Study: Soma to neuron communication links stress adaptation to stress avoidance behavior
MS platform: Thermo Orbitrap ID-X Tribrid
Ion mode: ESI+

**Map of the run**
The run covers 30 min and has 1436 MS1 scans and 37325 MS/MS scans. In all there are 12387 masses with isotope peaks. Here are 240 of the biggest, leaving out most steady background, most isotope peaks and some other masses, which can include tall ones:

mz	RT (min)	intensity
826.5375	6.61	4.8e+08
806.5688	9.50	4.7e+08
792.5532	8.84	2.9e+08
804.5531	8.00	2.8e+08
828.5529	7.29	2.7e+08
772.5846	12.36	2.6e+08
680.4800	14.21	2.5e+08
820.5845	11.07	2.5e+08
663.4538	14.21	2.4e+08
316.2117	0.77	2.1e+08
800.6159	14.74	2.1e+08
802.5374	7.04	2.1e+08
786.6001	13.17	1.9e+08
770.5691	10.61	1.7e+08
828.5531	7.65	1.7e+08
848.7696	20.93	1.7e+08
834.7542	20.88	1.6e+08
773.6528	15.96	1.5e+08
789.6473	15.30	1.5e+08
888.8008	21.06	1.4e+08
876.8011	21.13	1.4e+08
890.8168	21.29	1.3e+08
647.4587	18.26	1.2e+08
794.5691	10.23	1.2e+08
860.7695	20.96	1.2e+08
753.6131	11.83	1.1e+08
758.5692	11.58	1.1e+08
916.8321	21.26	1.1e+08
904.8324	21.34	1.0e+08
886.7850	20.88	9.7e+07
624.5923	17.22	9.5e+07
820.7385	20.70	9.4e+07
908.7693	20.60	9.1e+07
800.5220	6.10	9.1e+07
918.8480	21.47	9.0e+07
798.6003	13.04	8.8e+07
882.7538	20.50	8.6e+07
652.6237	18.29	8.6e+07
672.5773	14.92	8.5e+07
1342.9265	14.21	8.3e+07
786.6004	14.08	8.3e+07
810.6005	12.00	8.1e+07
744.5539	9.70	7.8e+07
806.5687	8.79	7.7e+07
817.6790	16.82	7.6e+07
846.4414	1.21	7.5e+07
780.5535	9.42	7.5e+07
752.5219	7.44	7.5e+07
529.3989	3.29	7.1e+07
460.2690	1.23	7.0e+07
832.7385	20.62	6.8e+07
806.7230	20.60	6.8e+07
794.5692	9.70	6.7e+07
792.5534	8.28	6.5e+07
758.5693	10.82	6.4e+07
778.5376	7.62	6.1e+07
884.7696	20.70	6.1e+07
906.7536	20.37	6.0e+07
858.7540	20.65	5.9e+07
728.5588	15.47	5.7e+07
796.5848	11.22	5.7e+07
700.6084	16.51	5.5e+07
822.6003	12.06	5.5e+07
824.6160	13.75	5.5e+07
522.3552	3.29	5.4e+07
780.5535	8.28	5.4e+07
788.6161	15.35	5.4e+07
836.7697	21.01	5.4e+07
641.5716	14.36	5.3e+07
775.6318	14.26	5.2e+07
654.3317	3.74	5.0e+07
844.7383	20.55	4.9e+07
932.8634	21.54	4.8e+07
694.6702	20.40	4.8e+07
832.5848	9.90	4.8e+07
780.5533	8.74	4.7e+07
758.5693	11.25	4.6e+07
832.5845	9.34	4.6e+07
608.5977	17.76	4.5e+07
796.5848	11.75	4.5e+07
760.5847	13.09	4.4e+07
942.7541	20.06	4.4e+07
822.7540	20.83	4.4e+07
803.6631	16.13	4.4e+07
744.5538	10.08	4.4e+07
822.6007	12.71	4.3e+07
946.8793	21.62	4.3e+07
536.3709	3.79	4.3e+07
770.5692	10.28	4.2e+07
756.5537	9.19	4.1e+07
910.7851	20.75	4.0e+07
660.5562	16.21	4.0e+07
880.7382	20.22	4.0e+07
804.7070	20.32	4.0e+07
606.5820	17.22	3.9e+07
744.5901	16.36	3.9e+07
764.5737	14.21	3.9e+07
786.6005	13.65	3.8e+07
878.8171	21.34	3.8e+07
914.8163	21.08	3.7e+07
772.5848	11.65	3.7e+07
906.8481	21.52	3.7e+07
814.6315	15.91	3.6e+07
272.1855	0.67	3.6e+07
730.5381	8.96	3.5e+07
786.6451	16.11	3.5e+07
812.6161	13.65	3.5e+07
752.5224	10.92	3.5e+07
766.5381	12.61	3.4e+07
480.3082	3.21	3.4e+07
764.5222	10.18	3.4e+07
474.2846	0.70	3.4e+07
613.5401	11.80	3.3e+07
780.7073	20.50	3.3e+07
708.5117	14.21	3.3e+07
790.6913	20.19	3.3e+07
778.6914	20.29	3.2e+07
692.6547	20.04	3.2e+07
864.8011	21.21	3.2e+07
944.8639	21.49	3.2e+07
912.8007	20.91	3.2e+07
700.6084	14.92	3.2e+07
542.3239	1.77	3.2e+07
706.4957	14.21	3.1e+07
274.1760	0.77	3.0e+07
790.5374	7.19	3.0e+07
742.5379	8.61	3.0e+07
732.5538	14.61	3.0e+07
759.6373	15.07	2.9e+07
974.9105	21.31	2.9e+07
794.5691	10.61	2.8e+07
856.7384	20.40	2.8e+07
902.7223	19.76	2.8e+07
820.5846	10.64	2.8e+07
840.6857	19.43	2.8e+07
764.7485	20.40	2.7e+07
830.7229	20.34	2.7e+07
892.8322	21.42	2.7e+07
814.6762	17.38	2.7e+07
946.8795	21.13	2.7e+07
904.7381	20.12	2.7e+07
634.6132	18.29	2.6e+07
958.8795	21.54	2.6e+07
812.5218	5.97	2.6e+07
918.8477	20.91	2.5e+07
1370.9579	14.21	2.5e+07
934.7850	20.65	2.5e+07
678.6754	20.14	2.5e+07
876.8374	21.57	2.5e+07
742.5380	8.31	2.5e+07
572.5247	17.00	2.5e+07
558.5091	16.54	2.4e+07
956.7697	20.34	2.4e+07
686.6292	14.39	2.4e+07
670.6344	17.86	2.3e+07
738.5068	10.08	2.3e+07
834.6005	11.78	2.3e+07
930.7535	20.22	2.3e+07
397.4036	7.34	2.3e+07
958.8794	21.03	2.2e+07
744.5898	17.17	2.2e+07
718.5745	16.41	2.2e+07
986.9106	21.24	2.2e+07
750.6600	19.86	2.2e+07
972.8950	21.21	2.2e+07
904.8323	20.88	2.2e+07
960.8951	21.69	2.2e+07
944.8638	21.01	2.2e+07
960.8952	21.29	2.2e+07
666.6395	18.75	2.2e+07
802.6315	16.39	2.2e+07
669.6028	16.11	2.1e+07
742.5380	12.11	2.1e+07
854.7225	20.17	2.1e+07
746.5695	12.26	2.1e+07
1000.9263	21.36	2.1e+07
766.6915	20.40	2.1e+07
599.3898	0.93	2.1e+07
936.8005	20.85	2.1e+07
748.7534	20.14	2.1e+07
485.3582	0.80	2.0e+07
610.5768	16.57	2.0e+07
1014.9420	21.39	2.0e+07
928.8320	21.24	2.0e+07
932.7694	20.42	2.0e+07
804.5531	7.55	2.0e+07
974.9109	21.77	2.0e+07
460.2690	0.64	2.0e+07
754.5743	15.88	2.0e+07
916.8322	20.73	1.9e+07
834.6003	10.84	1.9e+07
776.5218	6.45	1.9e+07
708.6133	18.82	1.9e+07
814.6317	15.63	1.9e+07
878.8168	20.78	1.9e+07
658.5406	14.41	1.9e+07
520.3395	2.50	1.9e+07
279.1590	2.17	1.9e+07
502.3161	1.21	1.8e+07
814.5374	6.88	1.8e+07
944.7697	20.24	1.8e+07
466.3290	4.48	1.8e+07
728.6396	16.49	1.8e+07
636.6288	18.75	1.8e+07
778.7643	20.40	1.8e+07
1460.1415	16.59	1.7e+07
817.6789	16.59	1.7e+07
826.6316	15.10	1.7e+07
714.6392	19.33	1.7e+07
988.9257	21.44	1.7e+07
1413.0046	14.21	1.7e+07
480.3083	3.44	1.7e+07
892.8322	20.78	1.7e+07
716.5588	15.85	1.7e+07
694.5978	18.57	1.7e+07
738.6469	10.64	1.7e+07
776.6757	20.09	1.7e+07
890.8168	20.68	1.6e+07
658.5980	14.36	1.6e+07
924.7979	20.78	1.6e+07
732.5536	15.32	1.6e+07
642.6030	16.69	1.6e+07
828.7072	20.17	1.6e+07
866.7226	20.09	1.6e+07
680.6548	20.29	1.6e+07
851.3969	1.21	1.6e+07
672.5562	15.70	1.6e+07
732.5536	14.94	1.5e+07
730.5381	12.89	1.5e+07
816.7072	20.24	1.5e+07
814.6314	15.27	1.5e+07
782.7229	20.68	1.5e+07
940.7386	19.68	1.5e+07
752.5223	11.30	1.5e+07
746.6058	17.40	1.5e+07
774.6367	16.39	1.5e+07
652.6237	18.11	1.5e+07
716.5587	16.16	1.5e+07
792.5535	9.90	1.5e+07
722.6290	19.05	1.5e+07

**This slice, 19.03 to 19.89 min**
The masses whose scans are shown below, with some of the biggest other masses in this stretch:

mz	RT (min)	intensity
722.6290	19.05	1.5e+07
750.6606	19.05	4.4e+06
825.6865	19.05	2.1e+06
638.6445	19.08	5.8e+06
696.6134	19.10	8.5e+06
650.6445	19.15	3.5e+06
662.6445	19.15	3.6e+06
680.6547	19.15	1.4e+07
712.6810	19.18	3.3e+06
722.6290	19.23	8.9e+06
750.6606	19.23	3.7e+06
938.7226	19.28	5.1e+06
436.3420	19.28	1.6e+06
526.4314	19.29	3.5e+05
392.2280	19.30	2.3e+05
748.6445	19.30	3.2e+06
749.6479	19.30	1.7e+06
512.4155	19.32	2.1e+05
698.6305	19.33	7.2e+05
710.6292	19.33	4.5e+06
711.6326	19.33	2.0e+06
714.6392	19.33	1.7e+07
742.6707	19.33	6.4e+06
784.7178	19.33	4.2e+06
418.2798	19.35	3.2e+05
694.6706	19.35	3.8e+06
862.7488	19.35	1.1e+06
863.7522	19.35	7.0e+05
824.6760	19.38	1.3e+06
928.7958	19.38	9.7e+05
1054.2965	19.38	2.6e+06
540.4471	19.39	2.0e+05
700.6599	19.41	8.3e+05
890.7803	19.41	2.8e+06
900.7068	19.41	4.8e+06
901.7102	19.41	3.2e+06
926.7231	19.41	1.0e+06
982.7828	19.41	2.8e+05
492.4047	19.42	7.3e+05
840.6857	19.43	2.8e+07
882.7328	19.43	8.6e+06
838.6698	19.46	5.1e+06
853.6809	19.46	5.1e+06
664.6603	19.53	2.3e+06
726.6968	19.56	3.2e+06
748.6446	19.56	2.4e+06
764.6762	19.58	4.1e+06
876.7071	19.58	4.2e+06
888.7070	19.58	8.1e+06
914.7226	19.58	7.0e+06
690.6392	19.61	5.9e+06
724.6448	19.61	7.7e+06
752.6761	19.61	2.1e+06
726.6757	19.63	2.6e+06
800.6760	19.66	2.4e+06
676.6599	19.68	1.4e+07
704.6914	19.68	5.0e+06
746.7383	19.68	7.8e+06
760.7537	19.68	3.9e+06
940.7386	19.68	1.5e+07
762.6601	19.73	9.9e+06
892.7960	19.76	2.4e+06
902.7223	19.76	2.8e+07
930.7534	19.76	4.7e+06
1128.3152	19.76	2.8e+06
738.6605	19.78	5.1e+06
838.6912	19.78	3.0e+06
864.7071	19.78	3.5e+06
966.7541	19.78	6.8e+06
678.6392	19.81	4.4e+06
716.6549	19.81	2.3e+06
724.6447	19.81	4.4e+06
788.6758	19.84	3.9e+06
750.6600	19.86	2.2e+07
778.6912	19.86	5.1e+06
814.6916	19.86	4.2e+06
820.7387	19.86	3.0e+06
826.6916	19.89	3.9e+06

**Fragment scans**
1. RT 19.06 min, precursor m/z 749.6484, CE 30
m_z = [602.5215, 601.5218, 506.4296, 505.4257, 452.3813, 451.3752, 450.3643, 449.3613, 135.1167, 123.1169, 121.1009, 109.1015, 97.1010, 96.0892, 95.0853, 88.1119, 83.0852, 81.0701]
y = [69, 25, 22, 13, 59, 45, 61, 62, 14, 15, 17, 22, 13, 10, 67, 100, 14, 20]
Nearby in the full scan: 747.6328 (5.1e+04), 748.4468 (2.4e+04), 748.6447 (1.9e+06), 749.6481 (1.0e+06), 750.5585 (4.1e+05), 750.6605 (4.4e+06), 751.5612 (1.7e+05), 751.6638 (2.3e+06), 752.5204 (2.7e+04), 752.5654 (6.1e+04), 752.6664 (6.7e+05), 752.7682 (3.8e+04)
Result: Composition C46H86NO6+; not identified further. Class: Glycerolipids. The selected precursor is its M+1 isotope peak.

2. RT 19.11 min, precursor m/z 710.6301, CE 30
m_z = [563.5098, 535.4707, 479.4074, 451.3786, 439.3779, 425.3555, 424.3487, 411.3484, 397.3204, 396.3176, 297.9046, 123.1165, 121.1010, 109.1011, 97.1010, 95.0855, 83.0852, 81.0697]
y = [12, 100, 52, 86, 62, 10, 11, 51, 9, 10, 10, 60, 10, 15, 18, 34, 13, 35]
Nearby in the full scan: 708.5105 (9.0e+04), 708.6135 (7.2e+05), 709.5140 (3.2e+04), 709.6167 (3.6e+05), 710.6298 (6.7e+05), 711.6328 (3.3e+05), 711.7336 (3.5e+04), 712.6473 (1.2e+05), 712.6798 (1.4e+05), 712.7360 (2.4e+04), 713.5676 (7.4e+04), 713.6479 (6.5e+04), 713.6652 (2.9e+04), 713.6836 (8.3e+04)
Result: [M+NH4]+ of TG 40:1, C43H80O6 (rule-based lipid annotation). Only the total of carbons and double bonds is known.
Peak formulas, by exact mass:
- 535.4707 = C34H63O4+ (loss of C9H21NO2)
- 479.4074 = C30H55O4+
- 451.3786 = C28H51O4+
- 439.3779 = C27H51O4+
- 123.1165 = C9H15+
- 121.1010 = C9H13+
- 109.1011 = C8H13+
- 97.1010 = C7H13+
- 95.0855 = C7H11+
- 83.0852 = C6H11+
- 81.0697 = C6H9+

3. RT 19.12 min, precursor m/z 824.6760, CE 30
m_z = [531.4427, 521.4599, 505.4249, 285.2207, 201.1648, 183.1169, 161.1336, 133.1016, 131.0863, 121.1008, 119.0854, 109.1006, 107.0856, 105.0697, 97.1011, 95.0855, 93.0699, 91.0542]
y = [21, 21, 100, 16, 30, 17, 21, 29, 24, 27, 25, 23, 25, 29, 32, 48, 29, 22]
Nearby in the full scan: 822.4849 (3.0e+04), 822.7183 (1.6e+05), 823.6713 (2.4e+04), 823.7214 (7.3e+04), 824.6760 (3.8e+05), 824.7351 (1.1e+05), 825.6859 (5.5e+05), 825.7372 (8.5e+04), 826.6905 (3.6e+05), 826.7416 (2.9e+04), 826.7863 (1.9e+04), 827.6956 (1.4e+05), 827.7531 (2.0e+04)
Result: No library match. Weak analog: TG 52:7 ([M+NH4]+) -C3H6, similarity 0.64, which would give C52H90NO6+. No formula scored well. By mass alone: 121.1008 C9H13+, 119.0854 C9H11+, 109.1006 C8H13+, 107.0856 C8H11+, 105.0697 C8H9+, 97.1011 C7H13+, 95.0855 C7H11+, 93.0699 C7H9+, 91.0542 C7H7+.

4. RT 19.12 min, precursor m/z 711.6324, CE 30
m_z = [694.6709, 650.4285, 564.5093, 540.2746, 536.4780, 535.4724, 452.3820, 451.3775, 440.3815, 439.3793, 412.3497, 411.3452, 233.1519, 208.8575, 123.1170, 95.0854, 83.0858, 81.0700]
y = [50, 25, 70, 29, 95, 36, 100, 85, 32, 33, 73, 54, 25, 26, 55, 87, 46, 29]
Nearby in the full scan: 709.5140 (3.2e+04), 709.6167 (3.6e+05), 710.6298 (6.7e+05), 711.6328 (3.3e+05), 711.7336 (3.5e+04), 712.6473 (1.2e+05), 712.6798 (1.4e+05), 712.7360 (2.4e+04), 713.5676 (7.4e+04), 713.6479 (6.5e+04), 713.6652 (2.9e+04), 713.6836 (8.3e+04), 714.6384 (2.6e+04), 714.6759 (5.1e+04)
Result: Composition C43H84NO6+; not identified further. Class: Glycerolipids. The selected precursor is its M+1 isotope peak.

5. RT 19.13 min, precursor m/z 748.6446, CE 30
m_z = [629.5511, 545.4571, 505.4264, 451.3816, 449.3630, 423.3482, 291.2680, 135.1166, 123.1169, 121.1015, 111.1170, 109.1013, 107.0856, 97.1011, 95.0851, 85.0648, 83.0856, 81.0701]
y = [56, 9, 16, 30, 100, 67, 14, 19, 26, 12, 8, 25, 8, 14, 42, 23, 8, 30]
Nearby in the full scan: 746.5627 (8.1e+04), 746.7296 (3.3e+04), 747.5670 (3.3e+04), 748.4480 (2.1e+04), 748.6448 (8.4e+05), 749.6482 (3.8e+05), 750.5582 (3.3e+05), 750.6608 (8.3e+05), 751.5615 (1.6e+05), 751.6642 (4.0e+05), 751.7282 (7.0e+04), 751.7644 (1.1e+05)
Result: Composition C46H86NO6+; not identified further. Class: Glycerolipids.
Peak formulas, by exact mass:
- 629.5511 = C44H71NO+•
- 449.3630 = C28H49O4+
- 291.2680 = C20H35O+
- 135.1166 = C10H15+
- 123.1169 = C9H15+
- 121.1015 = C9H13+
- 111.1170 = C8H15+
- 109.1013 = C8H13+
- 107.0856 = C8H11+
- 97.1011 = C7H13+
- 95.0851 = C7H11+
- 85.0648 = C5H9O+
- 83.0856 = C6H11+
- 81.0701 = C6H9+

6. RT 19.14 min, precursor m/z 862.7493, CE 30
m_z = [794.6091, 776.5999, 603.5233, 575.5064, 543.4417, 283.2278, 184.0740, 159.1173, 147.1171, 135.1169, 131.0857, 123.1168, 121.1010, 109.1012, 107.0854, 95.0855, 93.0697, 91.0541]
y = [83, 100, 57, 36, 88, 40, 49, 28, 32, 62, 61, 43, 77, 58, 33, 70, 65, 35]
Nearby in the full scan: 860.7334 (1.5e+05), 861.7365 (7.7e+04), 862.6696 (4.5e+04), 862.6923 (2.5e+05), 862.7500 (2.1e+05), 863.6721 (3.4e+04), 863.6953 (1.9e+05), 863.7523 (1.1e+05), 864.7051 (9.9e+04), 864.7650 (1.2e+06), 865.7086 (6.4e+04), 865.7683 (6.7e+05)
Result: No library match. No formula scored well. By mass alone: 135.1169 C10H15+, 131.0857 C10H11+, 123.1168 C9H15+, 121.1010 C9H13+, 109.1012 C8H13+, 107.0854 C8H11+, 95.0855 C7H11+, 93.0697 C7H9+, 91.0541 C7H7+. The spectrum may be mixed.

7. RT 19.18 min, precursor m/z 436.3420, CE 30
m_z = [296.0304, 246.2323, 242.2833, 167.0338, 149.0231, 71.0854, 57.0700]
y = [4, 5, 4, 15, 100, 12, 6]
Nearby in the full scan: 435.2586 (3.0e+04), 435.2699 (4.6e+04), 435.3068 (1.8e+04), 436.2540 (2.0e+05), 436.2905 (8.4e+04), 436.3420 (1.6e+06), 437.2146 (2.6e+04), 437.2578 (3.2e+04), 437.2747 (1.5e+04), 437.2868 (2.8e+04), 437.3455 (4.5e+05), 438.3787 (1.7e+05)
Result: Likely formula C26H42O4 ([M+NH4]+, ion C26H46NO4+). Class: Benzene and substituted derivatives.
Peak formulas, by exact mass:
- 242.2833 = C16H36N+ (loss of C10H10O4)
- 167.0338 = C8H7O4+
- 149.0231 = C8H5O3+
- 71.0854 = C5H11+
- 57.0700 = C4H9+
Ranked candidates for C26H42O4 [M+NH4]+:
- Dinonyl phthalate, CCCCCCCCCOC(=O)c1ccccc1C(=O)OCCCCCCCCC, p=0.11
- Octyl decyl phthalate, CCCCCCCCCCOC(=O)c1ccccc1C(=O)OCCCCCCCC, p=0.05
- 1-O-heptyl 2-O-undecyl benzene-1,2-dicarboxylate, CCCCCCCCCCCOC(=O)c1ccccc1C(=O)OCCCCCCC, p=0.04
- bis(2-ethylheptyl) benzene-1,2-dicarboxylate, CCCCCC(CC)COC(=O)c1ccccc1C(=O)OCC(CC)CCCCC, p=0.03
- not listed, p=0.77

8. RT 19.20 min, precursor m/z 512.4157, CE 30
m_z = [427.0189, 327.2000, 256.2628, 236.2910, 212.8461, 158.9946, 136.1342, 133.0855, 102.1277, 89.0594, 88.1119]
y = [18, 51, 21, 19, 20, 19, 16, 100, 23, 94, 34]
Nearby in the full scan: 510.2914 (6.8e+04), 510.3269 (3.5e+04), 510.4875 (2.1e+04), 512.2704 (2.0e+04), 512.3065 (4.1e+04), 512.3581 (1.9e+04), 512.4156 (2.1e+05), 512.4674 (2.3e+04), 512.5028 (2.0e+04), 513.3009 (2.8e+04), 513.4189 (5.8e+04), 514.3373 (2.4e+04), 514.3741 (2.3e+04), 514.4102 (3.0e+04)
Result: Composition C26H58NO8+; not identified further. Class: Organooxygen compounds.
Peak formulas, by exact mass:
- 327.2000 = C14H31O8+ (loss of C12H27N)
- 256.2628 = C16H34NO+
- 133.0855 = C6H13O3+
- 89.0594 = C4H9O2+

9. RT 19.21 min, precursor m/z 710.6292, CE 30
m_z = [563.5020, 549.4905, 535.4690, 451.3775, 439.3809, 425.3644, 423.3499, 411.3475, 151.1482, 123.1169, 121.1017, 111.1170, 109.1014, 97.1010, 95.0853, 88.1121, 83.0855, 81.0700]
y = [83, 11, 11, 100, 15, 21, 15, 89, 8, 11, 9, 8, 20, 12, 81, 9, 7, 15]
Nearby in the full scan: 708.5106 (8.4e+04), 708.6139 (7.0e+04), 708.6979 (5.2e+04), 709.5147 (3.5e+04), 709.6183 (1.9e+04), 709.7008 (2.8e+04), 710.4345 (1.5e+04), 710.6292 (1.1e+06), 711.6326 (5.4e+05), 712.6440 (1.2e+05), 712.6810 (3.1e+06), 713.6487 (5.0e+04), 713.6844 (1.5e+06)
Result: [M+NH4]+ of TG 40:1, C43H80O6 (rule-based lipid annotation). Only the total of carbons and double bonds is known.
Peak formulas, by exact mass:
- 563.5020 = C36H67O4+ (loss of C7H17NO2)
- 451.3775 = C28H51O4+
- 151.1482 = C11H19+
- 123.1169 = C9H15+
- 121.1017 = C9H13+
- 111.1170 = C8H15+
- 109.1014 = C8H13+
- 97.1010 = C7H13+
- 95.0853 = C7H11+
- 88.1121 = C5H14N+
- 83.0855 = C6H11+
- 81.0700 = C6H9+

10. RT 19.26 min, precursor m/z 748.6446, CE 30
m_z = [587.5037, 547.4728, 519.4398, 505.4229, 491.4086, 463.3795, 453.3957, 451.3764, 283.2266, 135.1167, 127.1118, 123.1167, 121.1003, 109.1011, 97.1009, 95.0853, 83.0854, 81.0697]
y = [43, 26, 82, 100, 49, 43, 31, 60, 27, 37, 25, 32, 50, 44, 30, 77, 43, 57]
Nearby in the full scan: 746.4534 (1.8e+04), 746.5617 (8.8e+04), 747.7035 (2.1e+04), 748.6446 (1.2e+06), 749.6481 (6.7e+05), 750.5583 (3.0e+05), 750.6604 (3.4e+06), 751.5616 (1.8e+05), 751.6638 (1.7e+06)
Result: Level 3: TG 43:3 | C46H82O6 | [M+NH4]+. Sum composition; the individual chains are not resolved.
Peak formulas, by exact mass:
- 587.5037 = C38H67O4+ (loss of C8H19NO2)
- 519.4398 = C33H59O4+
- 505.4229 = C32H57O4+
- 491.4086 = C31H55O4+
- 451.3764 = C28H51O4+
- 283.2266 = C17H31O3+
- 135.1167 = C10H15+
- 127.1118 = C8H15O+
- 123.1167 = C9H15+
- 121.1003 = C9H13+
- 109.1011 = C8H13+
- 97.1009 = C7H13+
- 95.0853 = C7H11+
- 83.0854 = C6H11+
- 81.0697 = C6H9+

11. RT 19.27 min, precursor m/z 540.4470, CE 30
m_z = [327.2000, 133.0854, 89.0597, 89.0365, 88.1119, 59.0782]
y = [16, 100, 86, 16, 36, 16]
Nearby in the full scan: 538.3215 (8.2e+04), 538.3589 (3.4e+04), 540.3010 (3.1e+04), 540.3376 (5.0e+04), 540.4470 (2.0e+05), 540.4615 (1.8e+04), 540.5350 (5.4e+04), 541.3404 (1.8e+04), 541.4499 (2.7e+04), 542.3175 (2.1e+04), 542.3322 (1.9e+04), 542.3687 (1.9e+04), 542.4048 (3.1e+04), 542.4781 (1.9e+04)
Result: Composition C28H62NO8+; not identified further. Class: Organooxygen compounds.
Peak formulas, by exact mass:
- 327.2000 = C14H31O8+

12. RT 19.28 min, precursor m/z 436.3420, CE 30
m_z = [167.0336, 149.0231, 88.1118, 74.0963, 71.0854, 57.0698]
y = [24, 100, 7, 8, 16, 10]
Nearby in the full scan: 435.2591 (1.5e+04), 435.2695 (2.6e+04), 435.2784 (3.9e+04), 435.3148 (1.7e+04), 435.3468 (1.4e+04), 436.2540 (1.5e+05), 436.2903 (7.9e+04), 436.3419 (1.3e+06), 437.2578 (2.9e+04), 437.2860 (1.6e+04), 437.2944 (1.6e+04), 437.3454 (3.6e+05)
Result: Likely formula C26H42O4 ([M+NH4]+, ion C26H46NO4+). Class: Benzene and substituted derivatives.
Peak formulas, by exact mass:
- 167.0336 = C8H7O4+
- 149.0231 = C8H5O3+
- 71.0854 = C5H11+
- 57.0698 = C4H9+

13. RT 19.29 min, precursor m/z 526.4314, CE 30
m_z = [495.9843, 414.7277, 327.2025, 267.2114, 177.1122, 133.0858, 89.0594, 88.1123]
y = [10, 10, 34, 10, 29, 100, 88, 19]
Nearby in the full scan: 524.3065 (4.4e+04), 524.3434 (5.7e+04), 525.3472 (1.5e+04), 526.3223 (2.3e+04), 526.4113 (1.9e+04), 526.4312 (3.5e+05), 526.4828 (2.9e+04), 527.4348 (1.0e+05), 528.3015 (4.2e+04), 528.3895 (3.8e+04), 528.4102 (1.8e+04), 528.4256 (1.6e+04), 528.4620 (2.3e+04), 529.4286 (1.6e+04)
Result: Likely formula C27H56O8 ([M+NH4]+, ion C27H60NO8+). Class: Organooxygen compounds.
Ranked candidates for C27H56O8 [M+NH4]+:
- CCCCCCCCCCCCCOCCOCCOCCOCCOCCOCCOCCO, p=0.19
- CCCCCCCCCCCC(C)OCCOCCOCCOCCOCCOCCOCCO (in silico), p=0.10
- not listed, p=0.71

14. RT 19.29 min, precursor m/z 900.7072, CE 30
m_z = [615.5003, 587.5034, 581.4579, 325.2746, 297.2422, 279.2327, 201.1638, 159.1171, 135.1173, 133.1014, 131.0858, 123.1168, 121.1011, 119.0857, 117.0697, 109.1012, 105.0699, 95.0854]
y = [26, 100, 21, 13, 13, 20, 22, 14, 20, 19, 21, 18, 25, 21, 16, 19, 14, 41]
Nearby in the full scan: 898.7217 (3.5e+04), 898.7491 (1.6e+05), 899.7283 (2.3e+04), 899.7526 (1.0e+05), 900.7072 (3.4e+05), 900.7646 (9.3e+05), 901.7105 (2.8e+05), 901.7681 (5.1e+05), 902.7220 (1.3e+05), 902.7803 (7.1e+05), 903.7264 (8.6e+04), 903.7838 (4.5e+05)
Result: Tentative composition C58H94NO6+. The spectrum may be mixed.
Peak formulas, by exact mass:
- 615.5003 = C42H65NO2+•
- 587.5034 = C38H67O4+
- 581.4579 = C41H59NO+•
- 297.2422 = C18H33O3+
- 201.1638 = C15H21+
- 159.1171 = C12H15+
- 135.1173 = C10H15+
- 133.1014 = C10H13+
- 131.0858 = C10H11+
- 123.1168 = C9H15+
- 121.1011 = C9H13+
- 119.0857 = C9H11+
- 117.0697 = C9H9+
- 109.1012 = C8H13+
- 105.0699 = C8H9+
- 95.0854 = C7H11+

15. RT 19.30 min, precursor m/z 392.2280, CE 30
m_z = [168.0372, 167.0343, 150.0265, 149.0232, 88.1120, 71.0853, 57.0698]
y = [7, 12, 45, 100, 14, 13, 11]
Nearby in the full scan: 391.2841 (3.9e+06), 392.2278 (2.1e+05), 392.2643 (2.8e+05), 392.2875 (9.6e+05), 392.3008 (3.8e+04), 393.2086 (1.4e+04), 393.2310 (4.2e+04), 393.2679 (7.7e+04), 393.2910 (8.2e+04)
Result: Tentative composition C18H34NO8+. Another ion of the same compound would help confirm this. The spectrum may be mixed.
Peak formulas, by exact mass:
- 167.0343 = C8H7O4+
- 149.0232 = C8H5O3+
- 88.1120 = C5H14N+
- 71.0853 = C5H11+
- 57.0698 = C4H9+

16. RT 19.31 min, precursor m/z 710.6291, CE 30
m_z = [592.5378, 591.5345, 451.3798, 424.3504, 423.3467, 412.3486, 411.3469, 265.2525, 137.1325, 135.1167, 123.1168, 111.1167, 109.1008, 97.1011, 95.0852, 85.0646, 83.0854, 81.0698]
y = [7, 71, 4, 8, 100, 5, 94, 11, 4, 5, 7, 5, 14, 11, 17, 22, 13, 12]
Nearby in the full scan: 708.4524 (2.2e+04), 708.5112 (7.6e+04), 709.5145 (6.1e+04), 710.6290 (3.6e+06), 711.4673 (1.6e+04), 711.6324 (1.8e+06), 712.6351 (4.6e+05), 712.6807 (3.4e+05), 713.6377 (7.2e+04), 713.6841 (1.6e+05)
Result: Level 3: TG 40:1 | C43H80O6 | [M+NH4]+.
Peak formulas, by exact mass:
- 591.5345 = C38H71O4+ (loss of C5H13NO2)
- 423.3467 = C26H47O4+
- 411.3469 = C25H47O4+
- 265.2525 = C18H33O+
- 137.1325 = C10H17+
- 135.1167 = C10H15+
- 123.1168 = C9H15+
- 111.1167 = C8H15+
- 109.1008 = C8H13+
- 97.1011 = C7H13+
- 95.0852 = C7H11+
- 85.0646 = C5H9O+
- 83.0854 = C6H11+
- 81.0698 = C6H9+

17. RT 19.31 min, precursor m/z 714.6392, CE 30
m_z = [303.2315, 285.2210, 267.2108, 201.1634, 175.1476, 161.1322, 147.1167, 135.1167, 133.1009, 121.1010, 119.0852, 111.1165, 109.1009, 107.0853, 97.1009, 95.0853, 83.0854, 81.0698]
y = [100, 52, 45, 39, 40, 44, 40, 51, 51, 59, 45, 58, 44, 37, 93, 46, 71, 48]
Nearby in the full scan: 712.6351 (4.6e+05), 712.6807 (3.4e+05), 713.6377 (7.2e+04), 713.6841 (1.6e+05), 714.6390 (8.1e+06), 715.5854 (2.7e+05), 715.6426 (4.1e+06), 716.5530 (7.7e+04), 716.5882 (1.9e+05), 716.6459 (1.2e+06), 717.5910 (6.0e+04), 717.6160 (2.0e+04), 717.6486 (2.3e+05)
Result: Tentative composition C46H84NO4+.
Peak formulas, by exact mass:
- 303.2315 = C20H31O2+
- 285.2210 = C20H29O+
- 267.2108 = C20H27+
- 201.1634 = C15H21+
- 175.1476 = C13H19+
- 161.1322 = C12H17+
- 147.1167 = C11H15+
- 135.1167 = C10H15+
- 133.1009 = C10H13+
- 121.1010 = C9H13+
- 119.0852 = C9H11+
- 111.1165 = C8H15+
- 109.1009 = C8H13+
- 107.0853 = C8H11+
- 97.1009 = C7H13+
- 95.0853 = C7H11+
- 83.0854 = C6H11+
- 81.0698 = C6H9+

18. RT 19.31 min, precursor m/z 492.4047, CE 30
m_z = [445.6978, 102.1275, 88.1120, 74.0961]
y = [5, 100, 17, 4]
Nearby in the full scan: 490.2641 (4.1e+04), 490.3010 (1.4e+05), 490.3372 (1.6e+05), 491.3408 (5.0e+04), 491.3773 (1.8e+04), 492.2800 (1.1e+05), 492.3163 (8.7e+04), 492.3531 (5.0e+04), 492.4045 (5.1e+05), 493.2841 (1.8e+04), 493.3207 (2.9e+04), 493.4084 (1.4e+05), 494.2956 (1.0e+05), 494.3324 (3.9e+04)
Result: Tentative composition C30H54NO4+.

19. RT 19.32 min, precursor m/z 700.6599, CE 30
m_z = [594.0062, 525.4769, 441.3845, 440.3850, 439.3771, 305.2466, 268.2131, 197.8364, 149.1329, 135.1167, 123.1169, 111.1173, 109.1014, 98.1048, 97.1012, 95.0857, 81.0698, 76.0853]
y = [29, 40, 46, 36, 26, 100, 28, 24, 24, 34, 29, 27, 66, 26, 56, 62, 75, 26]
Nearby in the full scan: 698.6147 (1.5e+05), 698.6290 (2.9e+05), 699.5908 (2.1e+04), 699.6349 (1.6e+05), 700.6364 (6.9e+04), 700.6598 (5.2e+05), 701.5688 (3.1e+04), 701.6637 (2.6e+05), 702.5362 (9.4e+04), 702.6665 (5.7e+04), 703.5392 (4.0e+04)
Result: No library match. Tentative formulas, best first: C46H86NO3+, score 0.85. Top candidate: [M+NH4]+ of C46H82O3. If C46H86NO3+: fragment formulas: 305.2466 C20H33O2+, 149.1329 C11H17+, 135.1167 C10H15+, 123.1169 C9H15+, 111.1173 C8H15+, 109.1014 C8H13+, 97.1012 C7H13+, 95.0857 C7H11+, 81.0698 C6H9+.

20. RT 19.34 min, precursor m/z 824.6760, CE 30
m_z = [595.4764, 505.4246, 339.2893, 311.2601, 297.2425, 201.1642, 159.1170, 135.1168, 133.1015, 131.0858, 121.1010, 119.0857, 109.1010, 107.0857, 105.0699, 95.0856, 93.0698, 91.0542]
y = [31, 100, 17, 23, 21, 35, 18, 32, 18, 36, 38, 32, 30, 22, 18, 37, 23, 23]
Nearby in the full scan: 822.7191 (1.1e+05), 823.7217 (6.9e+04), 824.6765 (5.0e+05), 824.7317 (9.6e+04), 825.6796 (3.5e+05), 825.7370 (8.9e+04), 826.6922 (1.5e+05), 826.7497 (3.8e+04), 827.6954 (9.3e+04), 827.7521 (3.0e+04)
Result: Composition C52H90NO6+; not identified further.
Peak formulas, by exact mass:
- 505.4246 = C32H57O4+
- 339.2893 = C21H39O3+
- 311.2601 = C22H33N+•
- 297.2425 = C18H33O3+
- 201.1642 = C15H21+
- 159.1170 = C12H15+
- 135.1168 = C10H15+
- 133.1015 = C10H13+
- 131.0858 = C10H11+
- 121.1010 = C9H13+
- 119.0857 = C9H11+
- 109.1010 = C8H13+
- 107.0857 = C8H11+
- 105.0699 = C8H9+
- 95.0856 = C7H11+
- 93.0698 = C7H9+
- 91.0542 = C7H7+

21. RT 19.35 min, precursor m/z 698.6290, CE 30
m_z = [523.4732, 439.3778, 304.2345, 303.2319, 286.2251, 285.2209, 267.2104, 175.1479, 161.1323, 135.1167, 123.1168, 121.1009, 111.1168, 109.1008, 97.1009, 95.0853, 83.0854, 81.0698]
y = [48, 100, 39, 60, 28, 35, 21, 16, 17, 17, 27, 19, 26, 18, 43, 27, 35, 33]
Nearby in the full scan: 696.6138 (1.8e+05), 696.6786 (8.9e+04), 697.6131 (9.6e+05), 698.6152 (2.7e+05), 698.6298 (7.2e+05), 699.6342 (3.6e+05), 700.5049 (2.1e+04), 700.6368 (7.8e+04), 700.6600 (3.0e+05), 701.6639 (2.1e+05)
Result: Level 3: TG 39:0 | C42H80O6 | [M+NH4]+. Sum composition; the individual chains are not resolved.
Peak formulas, by exact mass:
- 439.3778 = C27H51O4+
- 303.2319 = C20H31O2+
- 285.2209 = C20H29O+
- 267.2104 = C20H27+
- 175.1479 = C13H19+
- 161.1323 = C12H17+
- 135.1167 = C10H15+
- 123.1168 = C9H15+
- 121.1009 = C9H13+
- 111.1168 = C8H15+
- 109.1008 = C8H13+
- 97.1009 = C7H13+
- 95.0853 = C7H11+
- 83.0854 = C6H11+
- 81.0698 = C6H9+

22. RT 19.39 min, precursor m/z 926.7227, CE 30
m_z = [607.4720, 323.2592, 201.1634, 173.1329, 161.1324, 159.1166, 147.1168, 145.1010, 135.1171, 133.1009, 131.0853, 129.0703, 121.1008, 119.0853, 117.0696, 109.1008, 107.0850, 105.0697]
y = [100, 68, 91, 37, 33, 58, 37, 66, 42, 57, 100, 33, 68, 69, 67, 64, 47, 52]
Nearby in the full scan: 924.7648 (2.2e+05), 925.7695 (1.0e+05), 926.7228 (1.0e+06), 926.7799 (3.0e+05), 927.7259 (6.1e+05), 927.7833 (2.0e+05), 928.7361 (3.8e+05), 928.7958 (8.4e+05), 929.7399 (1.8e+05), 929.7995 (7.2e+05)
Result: Composition C60H96NO6+; not identified further. Class: Glycerolipids.
Peak formulas, by exact mass:
- 607.4720 = C40H63O4+
- 323.2592 = C23H33N+•
- 201.1634 = C15H21+
- 173.1329 = C13H17+
- 161.1324 = C12H17+
- 159.1166 = C12H15+
- 147.1168 = C11H15+
- 145.1010 = C11H13+
- 135.1171 = C10H15+
- 133.1009 = C10H13+
- 131.0853 = C10H11+
- 129.0703 = C10H9+
- 121.1008 = C9H13+
- 119.0853 = C9H11+
- 117.0696 = C9H9+
- 109.1008 = C8H13+
- 107.0850 = C8H11+
- 105.0697 = C8H9+

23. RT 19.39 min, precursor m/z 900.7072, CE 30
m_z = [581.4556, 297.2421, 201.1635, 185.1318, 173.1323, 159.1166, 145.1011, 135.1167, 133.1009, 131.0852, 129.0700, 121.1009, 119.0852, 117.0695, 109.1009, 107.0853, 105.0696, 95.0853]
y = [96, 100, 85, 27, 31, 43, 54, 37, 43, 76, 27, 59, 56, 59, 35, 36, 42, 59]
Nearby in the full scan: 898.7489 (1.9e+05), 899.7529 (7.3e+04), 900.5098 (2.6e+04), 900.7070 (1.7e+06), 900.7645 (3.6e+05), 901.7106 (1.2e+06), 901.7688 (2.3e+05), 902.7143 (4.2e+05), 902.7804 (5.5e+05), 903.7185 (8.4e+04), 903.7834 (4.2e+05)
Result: [M+NH4]+ of TG 55:11, C58H90O6 (rule-based lipid annotation).
Peak formulas, by exact mass:
- 581.4556 = C38H61O4+
- 297.2421 = C18H33O3+
- 201.1635 = C15H21+
- 185.1318 = C14H17+
- 173.1323 = C13H17+
- 159.1166 = C12H15+
- 145.1011 = C11H13+
- 135.1167 = C10H15+
- 133.1009 = C10H13+
- 131.0852 = C10H11+
- 129.0700 = C10H9+
- 121.1009 = C9H13+
- 119.0852 = C9H11+
- 117.0695 = C9H9+
- 109.1009 = C8H13+
- 107.0853 = C8H11+
- 105.0696 = C8H9+
- 95.0853 = C7H11+

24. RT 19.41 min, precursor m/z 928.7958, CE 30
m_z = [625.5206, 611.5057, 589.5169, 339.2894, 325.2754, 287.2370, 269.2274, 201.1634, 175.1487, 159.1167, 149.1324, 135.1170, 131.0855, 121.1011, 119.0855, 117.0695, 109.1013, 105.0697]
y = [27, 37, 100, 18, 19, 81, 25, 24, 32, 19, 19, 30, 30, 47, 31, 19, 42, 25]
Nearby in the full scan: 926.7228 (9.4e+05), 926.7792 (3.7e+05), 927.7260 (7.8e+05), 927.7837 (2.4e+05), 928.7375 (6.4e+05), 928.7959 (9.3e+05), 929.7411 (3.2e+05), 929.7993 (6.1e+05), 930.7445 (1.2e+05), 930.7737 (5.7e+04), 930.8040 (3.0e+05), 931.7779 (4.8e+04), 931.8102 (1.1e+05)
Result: Composition C58H106NO7+; not identified further. Class: Glycerolipids.
Peak formulas, by exact mass:
- 589.5169 = C38H69O4+
- 339.2894 = C21H39O3+
- 325.2754 = C23H35N+•
- 287.2370 = C20H31O+
- 201.1634 = C15H21+
- 175.1487 = C13H19+
- 159.1167 = C12H15+
- 149.1324 = C11H17+
- 135.1170 = C10H15+
- 131.0855 = C10H11+
- 121.1011 = C9H13+
- 119.0855 = C9H11+
- 117.0695 = C9H9+
- 109.1013 = C8H13+
- 105.0697 = C8H9+

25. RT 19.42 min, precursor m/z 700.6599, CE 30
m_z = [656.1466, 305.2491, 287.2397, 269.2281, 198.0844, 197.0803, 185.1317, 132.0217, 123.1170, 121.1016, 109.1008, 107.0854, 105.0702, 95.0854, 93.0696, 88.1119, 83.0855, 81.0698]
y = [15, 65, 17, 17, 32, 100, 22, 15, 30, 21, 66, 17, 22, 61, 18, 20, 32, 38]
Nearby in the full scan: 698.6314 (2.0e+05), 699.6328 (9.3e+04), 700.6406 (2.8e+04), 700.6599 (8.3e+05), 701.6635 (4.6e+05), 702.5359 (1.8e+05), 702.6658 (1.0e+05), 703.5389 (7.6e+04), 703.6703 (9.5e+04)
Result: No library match. No formula scored well. By mass alone: 123.1170 C9H15+, 109.1008 C8H13+, 107.0854 C8H11+, 95.0854 C7H11+, 93.0696 C7H9+, 88.1119 C5H14N+, 83.0855 C6H11+, 81.0698 C6H9+.

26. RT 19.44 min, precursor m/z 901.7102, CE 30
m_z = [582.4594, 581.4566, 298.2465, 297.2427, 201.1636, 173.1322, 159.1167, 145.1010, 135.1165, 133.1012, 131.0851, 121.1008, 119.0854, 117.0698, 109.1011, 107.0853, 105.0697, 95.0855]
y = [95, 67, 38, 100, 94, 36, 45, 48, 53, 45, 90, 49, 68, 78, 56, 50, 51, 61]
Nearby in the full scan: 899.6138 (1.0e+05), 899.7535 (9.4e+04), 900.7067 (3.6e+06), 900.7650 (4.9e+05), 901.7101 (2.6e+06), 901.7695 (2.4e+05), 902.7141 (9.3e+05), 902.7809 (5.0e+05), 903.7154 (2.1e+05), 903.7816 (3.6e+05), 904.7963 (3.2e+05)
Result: Tentative composition C58H94NO6+.

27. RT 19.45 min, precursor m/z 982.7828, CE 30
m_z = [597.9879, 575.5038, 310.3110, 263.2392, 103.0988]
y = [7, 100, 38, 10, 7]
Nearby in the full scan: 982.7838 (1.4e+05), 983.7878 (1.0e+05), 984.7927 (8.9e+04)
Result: Tentative composition C57H109NO9P+.
Peak formulas, by exact mass:
- 575.5038 = C37H67O4+

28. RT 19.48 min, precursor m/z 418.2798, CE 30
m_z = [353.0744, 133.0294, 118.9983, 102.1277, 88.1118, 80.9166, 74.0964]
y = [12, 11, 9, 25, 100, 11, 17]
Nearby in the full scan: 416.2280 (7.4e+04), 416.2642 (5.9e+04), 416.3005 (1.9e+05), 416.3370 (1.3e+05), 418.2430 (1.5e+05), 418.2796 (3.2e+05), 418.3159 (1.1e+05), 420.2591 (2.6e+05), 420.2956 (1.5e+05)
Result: Tentative composition C21H40NO7+. A better scan would help confirm this.
Peak formulas, by exact mass:
- 118.9983 = C3H3O5+
- 102.1277 = C6H16N+
- 88.1118 = C5H14N+
- 74.0964 = C4H12N+

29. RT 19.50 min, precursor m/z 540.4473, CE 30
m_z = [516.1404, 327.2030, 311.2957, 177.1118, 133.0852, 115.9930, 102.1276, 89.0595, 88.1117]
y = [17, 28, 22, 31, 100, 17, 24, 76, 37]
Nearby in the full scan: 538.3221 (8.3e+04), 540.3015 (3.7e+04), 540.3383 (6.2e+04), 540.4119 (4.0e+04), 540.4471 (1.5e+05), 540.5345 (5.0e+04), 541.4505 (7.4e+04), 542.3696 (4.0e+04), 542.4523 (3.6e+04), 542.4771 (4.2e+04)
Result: Tentative composition C28H62NO8+. Class: Organooxygen compounds. The spectrum may be mixed.

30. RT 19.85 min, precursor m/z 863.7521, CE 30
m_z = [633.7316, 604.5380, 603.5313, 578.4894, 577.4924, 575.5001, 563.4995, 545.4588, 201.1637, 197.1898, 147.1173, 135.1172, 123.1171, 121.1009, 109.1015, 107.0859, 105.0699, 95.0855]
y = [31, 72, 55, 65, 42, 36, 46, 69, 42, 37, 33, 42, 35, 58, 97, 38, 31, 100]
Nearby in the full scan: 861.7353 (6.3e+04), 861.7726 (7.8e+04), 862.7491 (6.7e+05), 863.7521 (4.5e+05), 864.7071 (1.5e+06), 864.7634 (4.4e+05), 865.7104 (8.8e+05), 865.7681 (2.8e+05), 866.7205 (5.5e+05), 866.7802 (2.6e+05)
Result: Tentative composition C53H100NO7+.

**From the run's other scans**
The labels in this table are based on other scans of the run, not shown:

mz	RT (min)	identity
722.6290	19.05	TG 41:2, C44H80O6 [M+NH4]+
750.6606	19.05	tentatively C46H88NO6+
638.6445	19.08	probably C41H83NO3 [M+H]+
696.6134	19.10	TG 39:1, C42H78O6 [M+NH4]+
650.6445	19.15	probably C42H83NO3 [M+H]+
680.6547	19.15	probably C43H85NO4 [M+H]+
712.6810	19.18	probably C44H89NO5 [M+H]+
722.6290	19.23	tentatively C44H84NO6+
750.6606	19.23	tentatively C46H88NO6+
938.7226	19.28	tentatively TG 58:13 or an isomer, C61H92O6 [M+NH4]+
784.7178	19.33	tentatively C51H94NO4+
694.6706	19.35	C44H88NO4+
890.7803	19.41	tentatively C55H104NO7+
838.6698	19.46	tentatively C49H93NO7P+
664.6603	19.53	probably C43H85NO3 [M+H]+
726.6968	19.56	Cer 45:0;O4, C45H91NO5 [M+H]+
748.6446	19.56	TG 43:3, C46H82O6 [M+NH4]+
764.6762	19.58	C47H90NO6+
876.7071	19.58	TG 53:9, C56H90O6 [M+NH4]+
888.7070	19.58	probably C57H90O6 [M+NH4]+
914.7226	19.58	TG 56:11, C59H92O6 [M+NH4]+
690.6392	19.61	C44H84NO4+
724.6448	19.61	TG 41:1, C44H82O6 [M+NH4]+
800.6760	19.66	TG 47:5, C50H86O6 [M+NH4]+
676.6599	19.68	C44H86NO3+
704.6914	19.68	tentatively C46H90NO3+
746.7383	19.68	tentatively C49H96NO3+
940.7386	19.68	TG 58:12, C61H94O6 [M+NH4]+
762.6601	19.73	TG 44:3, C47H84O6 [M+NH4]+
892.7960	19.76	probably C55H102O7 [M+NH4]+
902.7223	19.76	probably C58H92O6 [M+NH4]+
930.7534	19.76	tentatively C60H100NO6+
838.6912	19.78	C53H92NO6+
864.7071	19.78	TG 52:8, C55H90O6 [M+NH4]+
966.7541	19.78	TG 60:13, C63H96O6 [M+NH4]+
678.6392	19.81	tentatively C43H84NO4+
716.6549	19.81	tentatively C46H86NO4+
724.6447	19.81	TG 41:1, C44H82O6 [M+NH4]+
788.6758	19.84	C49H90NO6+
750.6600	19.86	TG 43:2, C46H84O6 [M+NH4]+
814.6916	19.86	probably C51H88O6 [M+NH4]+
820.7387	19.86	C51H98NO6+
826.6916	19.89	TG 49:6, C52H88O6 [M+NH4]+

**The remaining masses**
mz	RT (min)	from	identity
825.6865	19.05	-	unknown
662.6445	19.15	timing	probably [M+H-H2O]+ of the molecule that gives 680.6547 (C43H85NO4)
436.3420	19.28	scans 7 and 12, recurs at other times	probably C26H42O4 [M+NH4]+ (perhaps background, or a peak's tail)
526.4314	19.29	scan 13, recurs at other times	probably C27H56O8 [M+NH4]+ (perhaps background, or a peak's tail)
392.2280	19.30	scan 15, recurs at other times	tentatively C18H34NO8+ (the spectrum may be mixed) (perhaps background, or a peak's tail)
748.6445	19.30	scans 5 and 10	TG 43:3, C46H82O6 [M+NH4]+
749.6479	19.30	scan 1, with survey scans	probably an isotope peak of 748.6445
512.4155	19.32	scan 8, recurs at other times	C26H58NO8+ (perhaps background, or a peak's tail)
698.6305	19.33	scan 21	TG 39:0, C42H80O6 [M+NH4]+
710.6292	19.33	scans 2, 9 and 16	TG 40:1, C43H80O6 [M+NH4]+
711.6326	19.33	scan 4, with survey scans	probably an isotope peak of 710.6292
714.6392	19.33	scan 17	tentatively C46H84NO4+
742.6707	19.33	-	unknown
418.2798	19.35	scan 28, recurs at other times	tentatively C21H40NO7+ (perhaps background, or a peak's tail)
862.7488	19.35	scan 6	unknown
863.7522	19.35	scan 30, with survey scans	probably an isotope peak of 862.7488
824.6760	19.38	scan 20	C52H90NO6+
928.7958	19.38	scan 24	C58H106NO7+
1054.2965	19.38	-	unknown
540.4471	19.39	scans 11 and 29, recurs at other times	C28H62NO8+ (perhaps background, or a peak's tail)
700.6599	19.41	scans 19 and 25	unknown
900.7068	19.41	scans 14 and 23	TG 55:11, C58H90O6 [M+NH4]+
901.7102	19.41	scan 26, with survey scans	probably an isotope peak of 900.7068
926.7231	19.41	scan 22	C60H96NO6+
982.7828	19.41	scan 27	tentatively C57H109NO9P+
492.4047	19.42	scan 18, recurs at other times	tentatively C30H54NO4+ (perhaps background, or a peak's tail)
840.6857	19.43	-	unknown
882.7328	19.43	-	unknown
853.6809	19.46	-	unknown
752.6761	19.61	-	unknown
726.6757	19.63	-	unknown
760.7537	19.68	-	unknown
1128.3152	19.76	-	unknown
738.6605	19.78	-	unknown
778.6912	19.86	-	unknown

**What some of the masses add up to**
- At 19.15 min, 2 masses probably come from one molecule, C43H85NO4: 680.6547 [M+H]+ and 662.6445 [M+H-H2O]+.